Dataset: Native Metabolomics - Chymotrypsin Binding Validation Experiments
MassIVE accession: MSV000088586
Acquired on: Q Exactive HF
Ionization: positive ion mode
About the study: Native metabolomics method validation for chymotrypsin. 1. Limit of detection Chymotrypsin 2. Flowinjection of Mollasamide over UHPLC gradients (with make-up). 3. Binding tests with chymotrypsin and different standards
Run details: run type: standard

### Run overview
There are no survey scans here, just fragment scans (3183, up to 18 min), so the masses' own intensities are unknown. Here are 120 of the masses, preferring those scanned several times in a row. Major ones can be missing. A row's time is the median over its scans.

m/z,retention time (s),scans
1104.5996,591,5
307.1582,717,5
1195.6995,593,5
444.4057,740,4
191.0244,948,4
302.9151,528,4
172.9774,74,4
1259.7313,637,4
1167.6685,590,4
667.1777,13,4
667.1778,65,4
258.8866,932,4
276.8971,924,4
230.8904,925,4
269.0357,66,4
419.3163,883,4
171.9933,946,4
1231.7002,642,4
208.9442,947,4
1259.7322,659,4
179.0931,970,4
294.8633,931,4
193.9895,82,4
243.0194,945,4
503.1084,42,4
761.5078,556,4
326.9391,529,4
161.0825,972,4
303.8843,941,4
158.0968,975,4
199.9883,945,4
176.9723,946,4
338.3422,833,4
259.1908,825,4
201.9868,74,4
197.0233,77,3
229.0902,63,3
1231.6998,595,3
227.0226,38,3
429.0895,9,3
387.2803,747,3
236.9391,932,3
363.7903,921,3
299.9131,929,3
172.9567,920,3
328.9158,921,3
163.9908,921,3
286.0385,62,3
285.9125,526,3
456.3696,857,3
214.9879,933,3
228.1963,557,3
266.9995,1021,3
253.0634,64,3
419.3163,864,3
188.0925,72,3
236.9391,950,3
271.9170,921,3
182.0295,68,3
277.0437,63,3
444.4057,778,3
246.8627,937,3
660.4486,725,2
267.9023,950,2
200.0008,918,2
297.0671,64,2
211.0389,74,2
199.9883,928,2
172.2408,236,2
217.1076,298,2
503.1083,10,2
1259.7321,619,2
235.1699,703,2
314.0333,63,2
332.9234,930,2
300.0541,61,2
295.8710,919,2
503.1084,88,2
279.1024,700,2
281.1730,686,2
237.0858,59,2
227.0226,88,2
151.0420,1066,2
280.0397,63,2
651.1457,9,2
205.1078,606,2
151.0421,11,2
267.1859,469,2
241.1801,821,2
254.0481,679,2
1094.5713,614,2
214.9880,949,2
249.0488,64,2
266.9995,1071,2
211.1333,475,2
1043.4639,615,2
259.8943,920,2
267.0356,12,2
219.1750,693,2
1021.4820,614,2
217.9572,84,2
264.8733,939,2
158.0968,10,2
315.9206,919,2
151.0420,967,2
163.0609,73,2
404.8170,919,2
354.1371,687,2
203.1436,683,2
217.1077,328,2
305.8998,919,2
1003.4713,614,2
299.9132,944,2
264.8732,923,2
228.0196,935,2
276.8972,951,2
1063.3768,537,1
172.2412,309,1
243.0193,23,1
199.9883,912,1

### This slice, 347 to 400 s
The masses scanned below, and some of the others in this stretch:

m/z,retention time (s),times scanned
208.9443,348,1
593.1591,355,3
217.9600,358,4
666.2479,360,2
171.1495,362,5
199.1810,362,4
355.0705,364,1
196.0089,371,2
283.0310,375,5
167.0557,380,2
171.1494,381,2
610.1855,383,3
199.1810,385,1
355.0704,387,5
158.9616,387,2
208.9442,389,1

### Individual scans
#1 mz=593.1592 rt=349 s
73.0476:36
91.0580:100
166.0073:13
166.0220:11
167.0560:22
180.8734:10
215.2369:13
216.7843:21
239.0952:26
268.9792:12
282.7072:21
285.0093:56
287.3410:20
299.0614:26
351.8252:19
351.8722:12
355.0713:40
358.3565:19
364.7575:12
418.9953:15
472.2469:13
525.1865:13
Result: Likely siloxane background ion.

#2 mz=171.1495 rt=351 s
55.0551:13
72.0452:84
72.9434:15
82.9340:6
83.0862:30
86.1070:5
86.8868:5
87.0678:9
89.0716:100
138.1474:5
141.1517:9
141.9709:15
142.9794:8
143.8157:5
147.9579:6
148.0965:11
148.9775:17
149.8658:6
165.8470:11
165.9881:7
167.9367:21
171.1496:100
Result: Likely formula C9H18N2O ([M+H]+, ion C9H19N2O+).
Annotated peaks: 55.0551 C4H7+ | 72.0452 C3H6NO+ (loss of C6H13N) | 83.0862 C6H11+ (loss of C3H8N2O) | 89.0716 C3H9N2O+ (loss of C6H10) | 171.1496 precursor
Structure candidates for C9H18N2O [M+H]+, most likely first: 3-Cyclohexyl-1,1-dimethylurea, CN(C)C(=O)NC1CCCCC1 0.24 | something else 0.76

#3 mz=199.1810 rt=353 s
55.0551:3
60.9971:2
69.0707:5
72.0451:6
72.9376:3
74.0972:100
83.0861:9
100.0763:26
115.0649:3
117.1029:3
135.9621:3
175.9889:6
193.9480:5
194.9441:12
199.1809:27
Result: Likely formula C11H22N2O ([M+H]+, ion C11H23N2O+). Class: Organic carbonic acids and derivatives.
Annotated peaks: 69.0707 C5H9+ | 72.0451 C3H6NO+ | 74.0972 C4H12N+ | 83.0861 C6H11+ | 100.0763 C5H10NO+ (loss of C6H13N) | 199.1809 precursor
Structure candidates for C11H22N2O [M+H]+, most likely first: 3-cyclohexyl-1,1-diethylurea, CCN(CC)C(=O)NC1CCCCC1 0.20 | something else 0.80

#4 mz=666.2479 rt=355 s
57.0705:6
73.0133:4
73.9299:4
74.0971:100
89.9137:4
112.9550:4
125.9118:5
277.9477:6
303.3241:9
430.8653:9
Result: Formula: undetermined. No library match.

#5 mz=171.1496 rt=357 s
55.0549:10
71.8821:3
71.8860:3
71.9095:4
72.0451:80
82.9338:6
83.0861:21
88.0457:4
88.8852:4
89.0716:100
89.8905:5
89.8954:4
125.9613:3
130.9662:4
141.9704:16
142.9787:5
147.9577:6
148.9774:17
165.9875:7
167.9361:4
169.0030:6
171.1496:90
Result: Likely formula C9H18N2O ([M+H]+, ion C9H19N2O+).
Annotated peaks: 55.0549 C4H7+ | 72.0451 C3H6NO+ (loss of C6H13N) | 83.0861 C6H11+ (loss of C3H8N2O) | 89.0716 C3H9N2O+ (loss of C6H10) | 171.1496 precursor
Structure candidates for C9H18N2O [M+H]+, most likely first: 3-Cyclohexyl-1,1-dimethylurea, CN(C)C(=O)NC1CCCCC1 0.27 | something else 0.73

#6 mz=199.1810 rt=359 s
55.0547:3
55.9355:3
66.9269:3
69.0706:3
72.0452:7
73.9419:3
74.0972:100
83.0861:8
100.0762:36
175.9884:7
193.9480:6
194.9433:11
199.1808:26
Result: Likely formula C11H22N2O ([M+H]+, ion C11H23N2O+). Class: Organic carbonic acids and derivatives.
Annotated peaks: 72.0452 C3H6NO+ | 74.0972 C4H12N+ | 83.0861 C6H11+ | 100.0762 C5H10NO+ (loss of C6H13N) | 199.1808 precursor
Structure candidates for C11H22N2O [M+H]+, most likely first: 3-cyclohexyl-1,1-diethylurea, CCN(CC)C(=O)NC1CCCCC1 0.20 | something else 0.80

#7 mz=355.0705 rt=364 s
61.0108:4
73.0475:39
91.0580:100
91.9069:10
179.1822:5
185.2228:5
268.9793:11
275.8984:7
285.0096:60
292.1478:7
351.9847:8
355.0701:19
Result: Likely siloxane background ion.

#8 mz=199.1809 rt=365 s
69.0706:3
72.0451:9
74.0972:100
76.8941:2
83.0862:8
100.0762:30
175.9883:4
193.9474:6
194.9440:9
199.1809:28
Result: Likely formula C11H22N2O ([M+H]+, ion C11H23N2O+). Class: Organic carbonic acids and derivatives.
Annotated peaks: 72.0451 C3H6NO+ | 74.0972 C4H12N+ | 83.0862 C6H11+ | 100.0762 C5H10NO+ (loss of C6H13N) | 199.1809 precursor
Structure candidates for C11H22N2O [M+H]+, most likely first: 3-cyclohexyl-1,1-diethylurea, CCN(CC)C(=O)NC1CCCCC1 0.20 | something else 0.80

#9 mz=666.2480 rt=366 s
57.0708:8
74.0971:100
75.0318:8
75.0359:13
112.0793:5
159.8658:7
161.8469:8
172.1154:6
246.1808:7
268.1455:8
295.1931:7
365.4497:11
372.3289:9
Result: C33H35F3N7O3S+ fits the precursor's mass; [M+H]+ of C33H34F3N7O3S. Structure not assigned.
Annotated peaks: 57.0708 C4H9+ | 74.0971 C4H12N+ | 75.0359 C2H4FN2+ | 172.1154 C9H18NS+

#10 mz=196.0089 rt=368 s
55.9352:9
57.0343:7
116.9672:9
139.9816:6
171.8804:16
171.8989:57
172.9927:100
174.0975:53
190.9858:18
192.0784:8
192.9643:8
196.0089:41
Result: Likely inorganic or metal-containing ion. A better scan would help confirm this.

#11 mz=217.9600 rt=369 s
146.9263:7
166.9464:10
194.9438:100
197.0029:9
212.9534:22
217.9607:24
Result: Likely inorganic or metal-containing ion.

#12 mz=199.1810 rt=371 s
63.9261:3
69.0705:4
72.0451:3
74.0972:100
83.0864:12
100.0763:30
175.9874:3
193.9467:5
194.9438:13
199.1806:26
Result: Likely formula C11H22N2O ([M+H]+, ion C11H23N2O+). Class: Organic carbonic acids and derivatives.
Annotated peaks: 69.0705 C5H9+ | 74.0972 C4H12N+ | 83.0864 C6H11+ | 100.0763 C5H10NO+ (loss of C6H13N) | 199.1806 precursor
Structure candidates for C11H22N2O [M+H]+, most likely first: 3-cyclohexyl-1,1-diethylurea, CCN(CC)C(=O)NC1CCCCC1 0.20 | something else 0.80

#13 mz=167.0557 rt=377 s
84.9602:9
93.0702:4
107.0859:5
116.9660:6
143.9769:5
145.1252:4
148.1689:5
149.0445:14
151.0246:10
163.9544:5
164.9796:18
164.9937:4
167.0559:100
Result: Neutral losses: H2O to 149.0445. Formula: undetermined. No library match.

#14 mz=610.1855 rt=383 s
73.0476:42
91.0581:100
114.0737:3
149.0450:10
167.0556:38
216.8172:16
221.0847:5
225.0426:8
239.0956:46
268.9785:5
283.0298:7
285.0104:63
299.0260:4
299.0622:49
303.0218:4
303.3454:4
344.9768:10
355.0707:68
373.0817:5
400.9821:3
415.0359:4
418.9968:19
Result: Likely siloxane background ion.

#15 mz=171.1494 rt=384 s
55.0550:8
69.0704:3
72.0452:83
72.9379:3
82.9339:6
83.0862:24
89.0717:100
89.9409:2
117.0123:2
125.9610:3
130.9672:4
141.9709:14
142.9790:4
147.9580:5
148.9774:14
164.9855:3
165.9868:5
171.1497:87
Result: Tentatively 3-Cyclohexyl-1,1-dimethylurea, CN(C)C(=O)NC1CCCCC1 (C9H18N2O, [M+H]+). A better scan would help confirm this.
Annotated peaks: 55.0550 C4H7+ | 72.0452 C3H6NO+ (loss of C6H13N) | 83.0862 C6H11+ (loss of C3H8N2O) | 89.0717 C3H9N2O+ (loss of C6H10) | 171.1497 precursor
Structure candidates for C9H18N2O [M+H]+, most likely first: 3-Cyclohexyl-1,1-dimethylurea, CN(C)C(=O)NC1CCCCC1 0.51 | something else 0.49

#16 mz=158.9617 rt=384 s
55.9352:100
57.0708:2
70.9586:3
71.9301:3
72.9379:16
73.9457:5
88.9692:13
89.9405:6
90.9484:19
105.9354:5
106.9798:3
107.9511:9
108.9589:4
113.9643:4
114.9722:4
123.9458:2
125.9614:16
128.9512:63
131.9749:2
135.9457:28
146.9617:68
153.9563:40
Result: Likely salt cluster ion.

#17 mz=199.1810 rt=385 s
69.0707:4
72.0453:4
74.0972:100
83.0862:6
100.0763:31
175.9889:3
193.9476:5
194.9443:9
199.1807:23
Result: Likely formula C11H22N2O ([M+H]+, ion C11H23N2O+). Class: Organic carbonic acids and derivatives.
Annotated peaks: 72.0453 C3H6NO+ | 74.0972 C4H12N+ | 83.0862 C6H11+ | 100.0763 C5H10NO+ (loss of C6H13N) | 199.1807 precursor
Structure candidates for C11H22N2O [M+H]+, most likely first: 3-cyclohexyl-1,1-diethylurea, CCN(CC)C(=O)NC1CCCCC1 0.20 | something else 0.80

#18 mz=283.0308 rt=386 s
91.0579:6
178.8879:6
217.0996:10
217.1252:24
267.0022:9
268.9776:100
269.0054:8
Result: Likely inorganic or metal-containing ion.

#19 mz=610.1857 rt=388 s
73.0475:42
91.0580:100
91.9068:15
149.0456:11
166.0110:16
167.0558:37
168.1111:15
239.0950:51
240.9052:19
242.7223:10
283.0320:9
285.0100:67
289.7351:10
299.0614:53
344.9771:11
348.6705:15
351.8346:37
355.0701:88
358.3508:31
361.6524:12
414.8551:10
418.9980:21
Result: Likely siloxane background ion.

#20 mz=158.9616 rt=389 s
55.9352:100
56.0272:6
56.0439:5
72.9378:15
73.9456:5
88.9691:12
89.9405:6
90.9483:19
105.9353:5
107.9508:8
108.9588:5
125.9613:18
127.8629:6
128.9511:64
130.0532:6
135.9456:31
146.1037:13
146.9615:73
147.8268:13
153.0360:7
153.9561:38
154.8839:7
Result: Likely salt cluster ion.

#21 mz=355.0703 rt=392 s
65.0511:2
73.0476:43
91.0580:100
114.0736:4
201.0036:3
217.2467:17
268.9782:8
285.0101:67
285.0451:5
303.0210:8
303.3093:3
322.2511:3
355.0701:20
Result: Likely siloxane background ion.

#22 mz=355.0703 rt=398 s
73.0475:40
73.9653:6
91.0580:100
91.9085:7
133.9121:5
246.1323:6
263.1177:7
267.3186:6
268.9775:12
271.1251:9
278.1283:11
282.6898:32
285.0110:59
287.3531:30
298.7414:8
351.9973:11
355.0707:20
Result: Likely siloxane background ion.

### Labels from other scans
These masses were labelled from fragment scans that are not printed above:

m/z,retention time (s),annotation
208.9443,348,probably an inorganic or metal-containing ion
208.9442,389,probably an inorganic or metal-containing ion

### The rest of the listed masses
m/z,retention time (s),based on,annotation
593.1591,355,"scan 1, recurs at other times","probably a siloxane background ion (perhaps background, or a peak's tail)"
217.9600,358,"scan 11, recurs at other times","probably an inorganic or metal-containing ion (perhaps background, or a peak's tail)"
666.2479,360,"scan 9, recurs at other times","probably C33H34F3N7O3S [M+H]+ (perhaps background, or a peak's tail)"
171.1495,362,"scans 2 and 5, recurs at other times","probably C9H18N2O [M+H]+ (perhaps background, or a peak's tail)"
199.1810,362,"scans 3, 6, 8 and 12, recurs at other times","probably C11H22N2O [M+H]+ (perhaps background, or a peak's tail)"
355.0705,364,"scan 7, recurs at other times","probably a siloxane background ion (perhaps background, or a peak's tail)"
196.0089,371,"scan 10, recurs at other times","probably an inorganic or metal-containing ion (perhaps background, or a peak's tail)"
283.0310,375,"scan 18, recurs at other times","probably an inorganic or metal-containing ion (perhaps background, or a peak's tail)"
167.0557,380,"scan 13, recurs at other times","unassigned (perhaps background, or a peak's tail)"
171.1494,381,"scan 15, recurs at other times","tentatively 3-Cyclohexyl-1,1-dimethylurea, C9H18N2O [M+H]+ (perhaps background, or a peak's tail)"
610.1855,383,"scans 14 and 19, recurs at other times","probably a siloxane background ion (perhaps background, or a peak's tail)"
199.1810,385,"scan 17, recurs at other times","probably C11H22N2O [M+H]+ (perhaps background, or a peak's tail)"
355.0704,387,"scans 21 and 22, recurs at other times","probably a siloxane background ion (perhaps background, or a peak's tail)"
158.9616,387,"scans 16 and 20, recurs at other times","probably a salt cluster ion (perhaps background, or a peak's tail)"